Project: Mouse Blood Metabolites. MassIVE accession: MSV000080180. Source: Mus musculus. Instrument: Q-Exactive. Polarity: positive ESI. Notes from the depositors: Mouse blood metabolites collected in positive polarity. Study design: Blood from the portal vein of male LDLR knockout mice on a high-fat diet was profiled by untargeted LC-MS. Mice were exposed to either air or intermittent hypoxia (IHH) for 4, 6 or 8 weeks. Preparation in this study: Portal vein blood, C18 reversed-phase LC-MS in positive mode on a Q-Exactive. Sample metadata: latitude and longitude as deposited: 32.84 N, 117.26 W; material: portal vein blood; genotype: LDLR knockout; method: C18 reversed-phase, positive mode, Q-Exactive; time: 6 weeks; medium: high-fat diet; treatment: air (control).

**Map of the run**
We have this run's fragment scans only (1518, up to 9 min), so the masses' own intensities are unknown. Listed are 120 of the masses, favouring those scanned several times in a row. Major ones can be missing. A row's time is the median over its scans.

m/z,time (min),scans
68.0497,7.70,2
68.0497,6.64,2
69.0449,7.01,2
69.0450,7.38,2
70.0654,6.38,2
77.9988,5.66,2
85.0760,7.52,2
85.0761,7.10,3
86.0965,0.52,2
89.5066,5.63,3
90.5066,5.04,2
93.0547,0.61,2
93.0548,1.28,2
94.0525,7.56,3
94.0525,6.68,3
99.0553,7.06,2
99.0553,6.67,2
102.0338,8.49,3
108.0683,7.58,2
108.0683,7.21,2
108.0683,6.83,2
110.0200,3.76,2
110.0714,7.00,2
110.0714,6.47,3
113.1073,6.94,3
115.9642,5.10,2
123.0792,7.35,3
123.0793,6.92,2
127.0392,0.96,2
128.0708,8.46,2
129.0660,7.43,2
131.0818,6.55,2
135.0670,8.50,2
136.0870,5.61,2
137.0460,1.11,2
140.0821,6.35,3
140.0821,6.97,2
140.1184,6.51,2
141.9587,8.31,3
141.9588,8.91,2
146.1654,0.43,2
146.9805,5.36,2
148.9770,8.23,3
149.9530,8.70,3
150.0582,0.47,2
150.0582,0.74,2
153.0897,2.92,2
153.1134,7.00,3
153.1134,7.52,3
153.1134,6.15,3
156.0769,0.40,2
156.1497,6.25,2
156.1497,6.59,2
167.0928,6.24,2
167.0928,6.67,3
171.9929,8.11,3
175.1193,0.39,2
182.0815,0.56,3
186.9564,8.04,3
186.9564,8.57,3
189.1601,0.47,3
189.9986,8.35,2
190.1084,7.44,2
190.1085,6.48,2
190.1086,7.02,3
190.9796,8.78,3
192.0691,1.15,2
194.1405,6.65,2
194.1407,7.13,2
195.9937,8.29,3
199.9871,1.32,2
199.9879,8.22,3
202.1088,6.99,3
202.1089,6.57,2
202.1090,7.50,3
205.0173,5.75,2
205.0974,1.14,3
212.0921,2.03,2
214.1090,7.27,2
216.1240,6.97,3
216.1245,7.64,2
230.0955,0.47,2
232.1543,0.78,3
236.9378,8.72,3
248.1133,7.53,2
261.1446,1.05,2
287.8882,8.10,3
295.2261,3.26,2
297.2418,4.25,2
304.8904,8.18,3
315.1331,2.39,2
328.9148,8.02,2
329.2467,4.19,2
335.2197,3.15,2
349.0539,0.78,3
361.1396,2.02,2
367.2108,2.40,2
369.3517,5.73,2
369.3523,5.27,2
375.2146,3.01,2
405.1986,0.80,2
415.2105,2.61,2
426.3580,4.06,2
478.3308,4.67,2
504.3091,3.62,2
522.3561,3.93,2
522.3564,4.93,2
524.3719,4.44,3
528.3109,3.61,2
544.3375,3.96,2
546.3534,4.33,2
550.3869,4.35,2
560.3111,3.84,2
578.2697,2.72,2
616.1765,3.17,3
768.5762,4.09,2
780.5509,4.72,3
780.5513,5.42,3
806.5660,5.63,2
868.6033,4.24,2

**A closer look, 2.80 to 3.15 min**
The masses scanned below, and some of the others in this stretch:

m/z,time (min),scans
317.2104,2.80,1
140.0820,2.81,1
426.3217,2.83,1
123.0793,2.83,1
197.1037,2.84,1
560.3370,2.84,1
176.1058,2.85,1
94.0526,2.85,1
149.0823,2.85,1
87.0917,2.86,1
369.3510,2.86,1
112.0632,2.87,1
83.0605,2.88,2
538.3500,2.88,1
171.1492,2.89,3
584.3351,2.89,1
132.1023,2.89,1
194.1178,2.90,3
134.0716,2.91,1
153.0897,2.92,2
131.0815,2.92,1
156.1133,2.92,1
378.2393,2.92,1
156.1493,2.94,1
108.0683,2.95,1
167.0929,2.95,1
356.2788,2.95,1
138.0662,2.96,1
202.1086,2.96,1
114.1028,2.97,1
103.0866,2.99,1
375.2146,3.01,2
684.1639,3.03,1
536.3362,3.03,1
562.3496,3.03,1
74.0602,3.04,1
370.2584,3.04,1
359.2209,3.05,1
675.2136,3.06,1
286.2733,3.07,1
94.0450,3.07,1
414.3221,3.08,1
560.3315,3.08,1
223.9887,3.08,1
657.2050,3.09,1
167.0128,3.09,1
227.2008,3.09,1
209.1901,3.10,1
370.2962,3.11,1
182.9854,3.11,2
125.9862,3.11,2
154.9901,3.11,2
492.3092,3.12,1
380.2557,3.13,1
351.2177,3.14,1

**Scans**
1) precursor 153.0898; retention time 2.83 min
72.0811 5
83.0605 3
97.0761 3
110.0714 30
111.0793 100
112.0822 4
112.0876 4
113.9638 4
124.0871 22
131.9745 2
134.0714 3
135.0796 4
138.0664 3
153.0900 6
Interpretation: Ion formula probably C9H13O2+. A better scan would help confirm this.

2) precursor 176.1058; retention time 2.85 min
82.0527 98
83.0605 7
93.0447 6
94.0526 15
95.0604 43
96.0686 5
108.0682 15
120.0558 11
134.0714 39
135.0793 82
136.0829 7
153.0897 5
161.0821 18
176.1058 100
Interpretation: Unknown.

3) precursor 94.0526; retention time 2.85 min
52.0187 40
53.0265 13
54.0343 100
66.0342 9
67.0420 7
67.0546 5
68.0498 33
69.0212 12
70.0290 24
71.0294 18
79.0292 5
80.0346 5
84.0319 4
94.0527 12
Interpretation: By mass alone: 66.0342 C4H4N+, 54.0343 C3H4N+, 52.0187 C3H2N+.

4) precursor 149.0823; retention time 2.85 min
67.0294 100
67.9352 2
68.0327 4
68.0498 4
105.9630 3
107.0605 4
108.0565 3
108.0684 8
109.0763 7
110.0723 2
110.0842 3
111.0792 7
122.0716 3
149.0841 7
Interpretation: C7H9N4+; most likely C7H8N4 as [M+H]+. No structure assigned.
Chance of each structure for C7H8N4 [M+H]+: (2,6-dimethylpyrimidin-4-yl)cyanamide, Cc1cc(NC#N)nc(C)n1: 0.40 | (4,6-Dimethylpyrimidin-2-yl)cyanamide, Cc1cc(C)nc(NC#N)n1: 0.14 | 5,7-dimethyl-[1,2,4]triazolo[1,5-a]pyrimidine, Cc1cc(C)n2ncnc2n1: 0.10 | not listed: 0.36
Peak formulas, by exact mass: 109.0763 C6H9N2+ (CN2 lost) | 67.0294 C3H3N2+ (C4H6N2 lost)

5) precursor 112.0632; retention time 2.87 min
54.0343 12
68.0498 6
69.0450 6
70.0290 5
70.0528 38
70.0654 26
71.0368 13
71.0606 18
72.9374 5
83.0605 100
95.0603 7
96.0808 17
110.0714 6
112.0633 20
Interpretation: Precursor loses C2H2O to 70.0528. By mass alone: 95.0603 C5H7N2+, 83.0605 C4H7N2+, 71.0606 C3H7N2+, 70.0654 C4H8N+, 70.0290 C3H4NO+, 69.0450 C3H5N2+, 68.0498 C4H6N+, 54.0343 C3H4N+. Possible markers: 70.0654 (proline immonium).

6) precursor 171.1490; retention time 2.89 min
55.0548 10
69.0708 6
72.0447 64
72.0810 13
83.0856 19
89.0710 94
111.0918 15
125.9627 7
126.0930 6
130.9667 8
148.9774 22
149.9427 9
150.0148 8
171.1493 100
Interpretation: [M+H]+ of C9H18N2O; best candidate, uncertain: 3-Cyclohexyl-1,1-dimethylurea, CN(C)C(=O)NC1CCCCC1.
Chance of each structure for C9H18N2O [M+H]+: 3-Cyclohexyl-1,1-dimethylurea, CN(C)C(=O)NC1CCCCC1: 0.60 | not listed: 0.40
Peak formulas, by exact mass: 171.1493 precursor | 111.0918 C6H11N2+ (C3H8O lost) | 89.0710 C3H9N2O+ (C6H10 lost) | 83.0856 C6H11+ (C3H8N2O lost) | 72.0810 C4H10N+ (C5H9NO lost) | 72.0447 C3H6NO+ (C6H13N lost) | 69.0708 C5H9+ | 55.0548 C4H7+

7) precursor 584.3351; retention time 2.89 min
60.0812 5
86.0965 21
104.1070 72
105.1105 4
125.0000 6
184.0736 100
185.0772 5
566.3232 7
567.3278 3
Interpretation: Tentatively the lipid LPC 22:6;O (C30H50NO8P, [M+H]+).
Peak formulas, by exact mass: 566.3232 C30H49NO7P+ (H2O lost) | 184.0736 C5H15NO4P+ | 125.0000 C2H6O4P+ | 104.1070 C5H14NO+ | 86.0965 C5H12N+ | 60.0812 C3H10N+

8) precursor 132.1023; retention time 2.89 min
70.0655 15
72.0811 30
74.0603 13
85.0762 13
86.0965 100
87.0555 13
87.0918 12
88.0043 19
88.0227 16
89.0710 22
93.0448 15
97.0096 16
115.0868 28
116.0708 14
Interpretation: C6H14NO2+; most likely C6H13NO2 as [M+H]+. No structure assigned.
Peak formulas, by exact mass: 116.0708 C5H10NO2+ (CH4 lost) | 86.0965 C5H12N+ (CH2O2 lost) | 74.0603 C3H8NO+ (C3H6O lost) | 72.0811 C4H10N+ (C2H4O2 lost) | 70.0655 C4H8N+ (C2H6O2 lost)

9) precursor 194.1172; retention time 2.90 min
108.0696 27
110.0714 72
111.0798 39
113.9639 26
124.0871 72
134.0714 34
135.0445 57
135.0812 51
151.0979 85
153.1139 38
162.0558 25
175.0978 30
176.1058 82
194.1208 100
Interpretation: Precursor loses H2O to 176.1058, C3H9N to 135.0445. By mass alone: 135.0812 C9H11O+.

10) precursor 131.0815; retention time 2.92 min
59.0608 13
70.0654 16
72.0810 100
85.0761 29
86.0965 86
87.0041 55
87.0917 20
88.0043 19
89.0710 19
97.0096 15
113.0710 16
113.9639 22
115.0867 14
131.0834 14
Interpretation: C5H11N2O2+; most likely C5H10N2O2 as [M+H]+. No structure assigned.
Peak formulas, by exact mass: 113.0710 C5H9N2O+ (H2O lost) | 89.0710 C3H9N2O+ (C2H2O lost) | 87.0917 C4H11N2+ (CO2 lost) | 85.0761 C4H9N2+ (CH2O2 lost) | 72.0810 C4H10N+ (CHNO2 lost) | 70.0654 C4H8N+ (CH3NO2 lost) | 59.0608 C2H7N2+ (C3H4O2 lost)

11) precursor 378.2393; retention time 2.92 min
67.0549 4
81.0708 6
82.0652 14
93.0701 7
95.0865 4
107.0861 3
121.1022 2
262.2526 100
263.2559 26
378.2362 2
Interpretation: The ion is C18H37NO5P+.

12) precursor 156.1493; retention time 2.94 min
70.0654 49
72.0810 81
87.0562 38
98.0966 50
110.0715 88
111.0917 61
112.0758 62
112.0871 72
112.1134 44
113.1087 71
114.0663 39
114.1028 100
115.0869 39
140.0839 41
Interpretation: Ion formula probably C8H18N3+.
Peak formulas, by exact mass: 114.1028 C5H12N3+ (C3H6 lost) | 112.0871 C5H10N3+ (C3H8 lost) | 111.0917 C6H11N2+ (C2H7N lost) | 98.0966 C6H12N+ (C2H6N2 lost) | 72.0810 C4H10N+ (C4H8N2 lost) | 70.0654 C4H8N+ (C4H10N2 lost)

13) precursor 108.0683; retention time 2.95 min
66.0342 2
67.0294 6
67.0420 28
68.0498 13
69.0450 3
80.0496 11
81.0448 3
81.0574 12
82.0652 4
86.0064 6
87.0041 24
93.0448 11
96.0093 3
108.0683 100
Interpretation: Precursor loses HCN to 81.0574. By mass alone: 93.0448 C5H5N2+, 81.0448 C4H5N2+, 80.0496 C5H6N+, 69.0450 C3H5N2+, 68.0498 C4H6N+, 67.0294 C3H3N2+, 66.0342 C4H4N+.

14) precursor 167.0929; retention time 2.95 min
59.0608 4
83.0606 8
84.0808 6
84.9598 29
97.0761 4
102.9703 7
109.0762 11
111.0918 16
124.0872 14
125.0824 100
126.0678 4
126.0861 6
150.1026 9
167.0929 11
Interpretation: C7H11N4O+; most likely C7H10N4O as [M+H]+. No structure assigned.
Chance of each structure for C7H10N4O [M+H]+: CC(=O)Nc1nnc(C)c(C)n1 (in silico): 0.07 | CC(=O)Nc1nc(C)nc(C)n1 (in silico): 0.04 | not listed: 0.89
Peak formulas, by exact mass: 167.0929 precursor | 125.0824 C5H9N4+ (C2H2O lost) | 124.0872 C6H10N3+ (HNCO lost) | 111.0918 C6H11N2+ (CN2O lost) | 109.0762 C6H9N2+ (CH2N2O lost) | 84.0808 C5H10N+ (C2HN3O lost) | 83.0606 C4H7N2+ (C3H4N2O lost) | 59.0608 C2H7N2+

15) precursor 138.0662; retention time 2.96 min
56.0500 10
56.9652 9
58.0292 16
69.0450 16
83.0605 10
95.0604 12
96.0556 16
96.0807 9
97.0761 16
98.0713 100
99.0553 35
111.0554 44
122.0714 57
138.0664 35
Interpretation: Ion formula probably C6H8N3O+.
Peak formulas, by exact mass: 138.0664 precursor | 111.0554 C5H7N2O+ (HCN lost) | 99.0553 C4H7N2O+ (C2HN lost) | 96.0556 C4H6N3+ (C2H2O lost) | 95.0604 C5H7N2+ (HNCO lost) | 83.0605 C4H7N2+ (C2HNO lost) | 69.0450 C3H5N2+ (C3H3NO lost) | 58.0292 C2H4NO+ (C4H4N2 lost) | 56.0500 C3H6N+ (C3H2N2O lost)

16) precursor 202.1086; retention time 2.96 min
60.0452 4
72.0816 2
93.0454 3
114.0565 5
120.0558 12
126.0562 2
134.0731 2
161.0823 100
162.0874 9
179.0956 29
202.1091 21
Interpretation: The ion is C10H12N5+. A better scan would help confirm this.
Peak formulas, by exact mass: 202.1091 precursor | 161.0823 C8H9N4+ (C2H3N lost) | 120.0558 C6H6N3+ (C4H6N2 lost)

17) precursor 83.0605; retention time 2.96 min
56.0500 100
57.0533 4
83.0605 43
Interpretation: C4H7N2+; most likely C4H6N2 as [M+H]+. No structure assigned.
Chance of each structure for C4H6N2 [M+H]+: Fomepizole, Cc1cn[nH]c1: 0.39 | 4-methylimidazole, Cc1cnc[nH]1: 0.09 | not listed: 0.52
Peak formulas, by exact mass: 83.0605 precursor | 56.0500 C3H6N+ (HCN lost)

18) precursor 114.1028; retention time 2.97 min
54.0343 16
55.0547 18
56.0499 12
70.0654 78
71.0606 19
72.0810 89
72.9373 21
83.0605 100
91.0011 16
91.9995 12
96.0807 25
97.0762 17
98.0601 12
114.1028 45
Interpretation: C5H12N3+; most likely C5H11N3 as [M+H]+. No structure assigned.
Peak formulas, by exact mass: 114.1028 precursor | 97.0762 C5H9N2+ (NH3 lost) | 83.0605 C4H7N2+ (CH5N lost) | 72.0810 C4H10N+ (CH2N2 lost) | 71.0606 C3H7N2+ (C2H5N lost) | 70.0654 C4H8N+ (CH4N2 lost) | 56.0499 C3H6N+ (C2H6N2 lost) | 55.0547 C4H7+ (CH5N3 lost) | 54.0343 C3H4N+ (C2H8N2 lost)

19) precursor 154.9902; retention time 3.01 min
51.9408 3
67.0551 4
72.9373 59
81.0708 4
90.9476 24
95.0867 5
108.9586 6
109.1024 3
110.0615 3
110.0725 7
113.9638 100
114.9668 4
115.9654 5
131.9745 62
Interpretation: Reads as inorganic or metal-containing ion.

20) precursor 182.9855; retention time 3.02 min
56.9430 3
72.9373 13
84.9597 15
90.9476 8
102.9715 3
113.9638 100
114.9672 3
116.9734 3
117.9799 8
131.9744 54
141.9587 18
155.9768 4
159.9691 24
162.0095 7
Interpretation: Reads as inorganic or metal-containing ion.

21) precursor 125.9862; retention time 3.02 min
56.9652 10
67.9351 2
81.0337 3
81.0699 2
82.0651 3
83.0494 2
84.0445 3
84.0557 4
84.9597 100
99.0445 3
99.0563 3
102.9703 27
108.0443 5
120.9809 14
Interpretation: Reads as calcium adduct ion (CaC3H4NO2+).

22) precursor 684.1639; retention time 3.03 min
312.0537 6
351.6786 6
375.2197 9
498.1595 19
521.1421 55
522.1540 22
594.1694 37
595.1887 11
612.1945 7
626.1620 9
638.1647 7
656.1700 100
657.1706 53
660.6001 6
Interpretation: Precursor loses CO to 656.1700.

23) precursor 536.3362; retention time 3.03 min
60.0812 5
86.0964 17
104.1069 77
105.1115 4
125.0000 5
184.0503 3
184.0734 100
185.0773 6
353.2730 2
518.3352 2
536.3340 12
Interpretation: Tentatively the lipid LPC 18:2;O (C26H50NO8P, [M+H]+).
Peak formulas, by exact mass: 536.3340 precursor | 184.0734 C5H15NO4P+ | 125.0000 C2H6O4P+ | 104.1069 C5H14NO+ | 86.0964 C5H12N+ | 60.0812 C3H10N+

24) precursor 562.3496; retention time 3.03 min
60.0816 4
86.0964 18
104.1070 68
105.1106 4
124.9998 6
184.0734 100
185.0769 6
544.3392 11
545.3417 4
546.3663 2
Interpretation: Likely the lipid PC 20:2 (C28H52NO8P, [M+H]+).
Peak formulas, by exact mass: 544.3392 C28H51NO7P+ (H2O lost) | 184.0734 C5H15NO4P+ | 124.9998 C2H6O4P+ | 104.1070 C5H14NO+ | 86.0964 C5H12N+

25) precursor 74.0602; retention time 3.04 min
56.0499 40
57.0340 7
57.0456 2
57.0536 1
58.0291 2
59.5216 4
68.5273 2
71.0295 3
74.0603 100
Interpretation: C3H8NO+; most likely C3H7NO as [M+H]+. No structure assigned.
Chance of each structure for C3H7NO [M+H]+: Aminoacetone, CC(=O)CN: 0.42 | Acetone oxime, CC(C)=NO: 0.06 | N-Methylacetamide, CNC(C)=O: 0.03 | 3-Aminopropanal, NCCC=O: 0.03 | not listed: 0.46
Peak formulas, by exact mass: 74.0603 precursor | 58.0291 C2H4NO+ (CH4 lost) | 57.0340 C3H5O+ (NH3 lost) | 56.0499 C3H6N+ (H2O lost)

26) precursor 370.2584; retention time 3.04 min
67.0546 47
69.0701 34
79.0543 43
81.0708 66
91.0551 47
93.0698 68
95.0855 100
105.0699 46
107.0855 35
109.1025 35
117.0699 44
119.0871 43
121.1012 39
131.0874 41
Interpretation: C20H36NO5+; most likely C20H32O5 as [M+NH4]+. No structure assigned.
Chance of each structure for C20H32O5 [M+NH4]+: PGI2, CCCCCC(O)C=CC1C(O)CC2OC(=CCCCC(=O)O)CC21: 0.11 | Thromboxane A2, CCCCCC(O)C=CC1OC2CC(O2)C1CC=CCCCC(=O)O: 0.07 | not listed: 0.82
Peak formulas, by exact mass: 121.1012 C9H13+ | 117.0699 C9H9+ | 107.0855 C8H11+ | 105.0699 C8H9+ | 95.0855 C7H11+ | 93.0698 C7H9+ | 91.0551 C7H7+ | 81.0708 C6H9+ | 79.0543 C6H7+ | 69.0701 C5H9+ | 67.0546 C5H7+

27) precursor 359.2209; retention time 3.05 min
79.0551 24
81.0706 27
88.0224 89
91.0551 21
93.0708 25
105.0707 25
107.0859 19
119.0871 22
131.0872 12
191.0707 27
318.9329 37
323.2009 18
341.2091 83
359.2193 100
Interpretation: Ion formula probably C22H31O4+. A better scan would help confirm this.
Chance of each structure for C22H30O4 [M+H]+: CCC(=O)C(=O)C1CC2C(=CC1=O)CCC1C2CCC2(C)C(O)CCC12: 0.11 | not listed: 0.89
Peak formulas, by exact mass: 359.2193 precursor | 341.2091 C22H29O3+ (H2O lost) | 323.2009 C22H27O2+ (2 H2O lost) | 191.0707 C11H11O3+ | 107.0859 C8H11+ | 105.0707 C8H9+ | 93.0708 C7H9+ | 91.0551 C7H7+ | 81.0706 C6H9+ | 79.0551 C6H7+

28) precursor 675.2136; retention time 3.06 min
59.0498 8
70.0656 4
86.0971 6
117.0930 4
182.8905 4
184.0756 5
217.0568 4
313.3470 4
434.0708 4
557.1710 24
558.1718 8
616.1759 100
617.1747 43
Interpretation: By mass alone: 86.0971 C5H12N+, 59.0498 C3H7O+.

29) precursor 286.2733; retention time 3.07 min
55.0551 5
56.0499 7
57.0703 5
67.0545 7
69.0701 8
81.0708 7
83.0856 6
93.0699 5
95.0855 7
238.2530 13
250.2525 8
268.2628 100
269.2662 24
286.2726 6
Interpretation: C17H36NO2+; most likely C17H35NO2 as [M+H]+. No structure assigned. Class: Organooxygen compounds.
Peak formulas, by exact mass: 286.2726 precursor | 268.2628 C17H34NO+ (H2O lost) | 250.2525 C17H32N+ (2 H2O lost) | 238.2530 C16H32N+ (CH4O2 lost) | 95.0855 C7H11+ | 93.0699 C7H9+ | 83.0856 C6H11+ | 81.0708 C6H9+ | 69.0701 C5H9+ | 67.0545 C5H7+ | 57.0703 C4H9+ | 56.0499 C3H6N+ | 55.0551 C4H7+

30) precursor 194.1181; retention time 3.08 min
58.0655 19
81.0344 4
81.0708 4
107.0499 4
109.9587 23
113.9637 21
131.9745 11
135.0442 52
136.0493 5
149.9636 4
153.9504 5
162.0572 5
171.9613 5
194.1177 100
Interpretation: The ion is C11H16NO2+.
Chance of each structure for C11H16NO2 [M]+: (4-carboxyphenyl)methyl-trimethylazanium, C[N+](C)(C)Cc1ccc(C(=O)O)cc1: 0.22 | (3-carboxyphenyl)methyl-trimethylazanium, C[N+](C)(C)Cc1cccc(C(=O)O)c1: 0.06 | not listed: 0.72
Peak formulas, by exact mass: 194.1177 precursor | 135.0442 C8H7O2+ (C3H9N lost) | 107.0499 C7H7O+ (C4H9NO lost) | 81.0708 C6H9+ | 81.0344 C5H5O+ | 58.0655 C3H8N+

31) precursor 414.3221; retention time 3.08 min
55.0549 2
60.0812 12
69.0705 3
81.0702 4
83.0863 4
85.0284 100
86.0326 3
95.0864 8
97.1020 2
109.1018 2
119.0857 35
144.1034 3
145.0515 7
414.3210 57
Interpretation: Level 3: CAR 16:1;O | C23H43NO5 | [M+H]+. Only the carbons, unsaturation and extra oxygens of the chain are known.
Peak formulas, by exact mass: 414.3210 precursor | 119.0857 C9H11+ | 95.0864 C7H11+ | 85.0284 C4H5O2+ | 81.0702 C6H9+ | 60.0812 C3H10N+

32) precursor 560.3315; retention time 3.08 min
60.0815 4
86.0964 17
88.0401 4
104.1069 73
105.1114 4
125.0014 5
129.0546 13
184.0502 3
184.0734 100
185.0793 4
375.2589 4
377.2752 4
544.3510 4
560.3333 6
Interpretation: By mass alone: 104.1069 C5H14NO+, 86.0964 C5H12N+. Possible markers: 104.1069 (choline).

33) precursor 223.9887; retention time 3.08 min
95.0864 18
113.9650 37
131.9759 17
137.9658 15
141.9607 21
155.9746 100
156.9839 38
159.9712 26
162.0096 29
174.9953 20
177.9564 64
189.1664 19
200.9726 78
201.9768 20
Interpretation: Reads as inorganic or metal-containing ion.

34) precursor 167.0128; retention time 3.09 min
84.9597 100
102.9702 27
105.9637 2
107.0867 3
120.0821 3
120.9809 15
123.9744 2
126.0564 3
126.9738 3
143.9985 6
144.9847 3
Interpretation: Reads as inorganic or metal-containing ion.

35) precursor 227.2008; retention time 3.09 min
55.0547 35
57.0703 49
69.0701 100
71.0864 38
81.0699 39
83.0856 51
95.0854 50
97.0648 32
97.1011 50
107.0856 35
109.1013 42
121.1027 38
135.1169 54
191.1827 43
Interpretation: C14H27O2+; most likely C14H26O2 as [M+H]+. No structure assigned. Class: Fatty Acyls.
Peak formulas, by exact mass: 109.1013 C8H13+ | 107.0856 C8H11+ | 97.1011 C7H13+ | 97.0648 C6H9O+ | 95.0854 C7H11+ | 83.0856 C6H11+ | 81.0699 C6H9+ | 71.0864 C5H11+ | 69.0701 C5H9+ | 57.0703 C4H9+ | 55.0547 C4H7+

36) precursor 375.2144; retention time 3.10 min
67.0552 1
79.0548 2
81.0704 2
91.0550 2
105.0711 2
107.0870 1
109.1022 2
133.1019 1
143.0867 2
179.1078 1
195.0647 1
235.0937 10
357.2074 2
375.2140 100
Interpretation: Appears at about the same time as scan 26, and together they fit one molecule, C20H32O5, as [M+NH4]+ there and [M+Na]+ here. That would make the ion C20H32NaO5+.
Peak formulas, by exact mass: 375.2140 precursor | 235.0937 C11H16NaO4+ | 195.0647 C10H11O4+ | 179.1078 C11H15O2+ | 143.0867 C11H11+ | 133.1019 C10H13+ | 109.1022 C8H13+ | 105.0711 C8H9+ | 91.0550 C7H7+ | 81.0704 C6H9+ | 79.0548 C6H7+ | 67.0552 C5H7+

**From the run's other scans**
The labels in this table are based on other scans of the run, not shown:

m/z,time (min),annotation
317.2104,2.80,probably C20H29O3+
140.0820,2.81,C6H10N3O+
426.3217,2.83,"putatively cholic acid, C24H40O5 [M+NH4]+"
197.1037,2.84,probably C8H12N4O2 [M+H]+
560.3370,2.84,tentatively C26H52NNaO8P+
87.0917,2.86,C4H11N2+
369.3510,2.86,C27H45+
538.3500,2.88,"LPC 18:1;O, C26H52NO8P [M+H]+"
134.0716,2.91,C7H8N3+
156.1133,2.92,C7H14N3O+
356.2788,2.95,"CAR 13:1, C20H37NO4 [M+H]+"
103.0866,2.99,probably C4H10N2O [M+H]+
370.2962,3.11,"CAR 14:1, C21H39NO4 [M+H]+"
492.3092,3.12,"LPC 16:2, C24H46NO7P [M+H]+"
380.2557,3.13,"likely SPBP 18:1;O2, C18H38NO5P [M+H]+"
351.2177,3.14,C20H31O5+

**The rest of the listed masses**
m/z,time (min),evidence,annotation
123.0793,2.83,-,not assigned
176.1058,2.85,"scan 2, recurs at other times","not assigned (perhaps background, or a peak's tail)"
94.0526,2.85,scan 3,not assigned
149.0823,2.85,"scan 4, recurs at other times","probably C7H8N4 [M+H]+ (perhaps background, or a peak's tail)"
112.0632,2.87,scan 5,not assigned
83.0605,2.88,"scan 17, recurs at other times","probably C4H6N2 [M+H]+ (perhaps background, or a peak's tail)"
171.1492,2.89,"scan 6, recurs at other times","tentatively 3-Cyclohexyl-1,1-dimethylurea, C9H18N2O [M+H]+ (perhaps background, or a peak's tail)"
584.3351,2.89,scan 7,"tentatively LPC 22:6;O, C30H50NO8P [M+H]+"
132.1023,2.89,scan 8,probably C6H13NO2 [M+H]+
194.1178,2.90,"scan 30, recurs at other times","C11H16NO2+ (perhaps background, or a peak's tail)"
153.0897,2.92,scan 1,tentatively C9H13O2+
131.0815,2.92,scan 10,probably C5H10N2O2 [M+H]+
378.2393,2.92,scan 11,probably C18H37NO5P+
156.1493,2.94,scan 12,tentatively C8H18N3+
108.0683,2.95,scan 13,not assigned
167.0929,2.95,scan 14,probably C7H10N4O [M+H]+
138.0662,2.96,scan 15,tentatively C6H8N3O+
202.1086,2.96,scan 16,probably C10H12N5+
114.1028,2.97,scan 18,probably C5H11N3 [M+H]+
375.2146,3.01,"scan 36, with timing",probably [M+Na]+ of the molecule that gives 370.2584 (C20H32O5)
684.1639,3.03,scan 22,not assigned
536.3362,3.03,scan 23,"tentatively LPC 18:2;O, C26H50NO8P [M+H]+"
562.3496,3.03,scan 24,"likely PC 20:2, C28H52NO8P [M+H]+"
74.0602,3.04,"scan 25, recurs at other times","probably C3H7NO [M+H]+ (perhaps background, or a peak's tail)"
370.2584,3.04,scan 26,probably C20H32O5 [M+NH4]+
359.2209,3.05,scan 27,tentatively C22H31O4+
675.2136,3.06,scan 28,not assigned
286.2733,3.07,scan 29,probably C17H35NO2 [M+H]+
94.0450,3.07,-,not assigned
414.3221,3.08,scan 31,"CAR 16:1;O, C23H43NO5 [M+H]+"
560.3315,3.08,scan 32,not assigned
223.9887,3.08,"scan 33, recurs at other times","probably an inorganic or metal-containing ion (perhaps background, or a peak's tail)"
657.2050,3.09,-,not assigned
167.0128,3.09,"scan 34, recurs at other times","probably an inorganic or metal-containing ion (perhaps background, or a peak's tail)"
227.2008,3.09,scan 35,probably C14H26O2 [M+H]+
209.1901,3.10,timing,probably [M+H-H2O]+ of the molecule that gives 227.2008 (C14H26O2)
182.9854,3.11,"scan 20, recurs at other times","probably an inorganic or metal-containing ion (perhaps background, or a peak's tail)"
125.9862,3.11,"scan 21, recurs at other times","probably a calcium adduct ion (perhaps background, or a peak's tail)"
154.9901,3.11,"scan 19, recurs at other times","probably an inorganic or metal-containing ion (perhaps background, or a peak's tail)"

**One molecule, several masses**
- At 3.04 min, 2 masses probably come from one molecule, C20H32O5: 370.2584 [M+NH4]+ and 375.2146 [M+Na]+.
- At 3.09 min, 2 masses probably come from one molecule, C14H26O2: 227.2008 [M+H]+ and 209.1901 [M+H-H2O]+.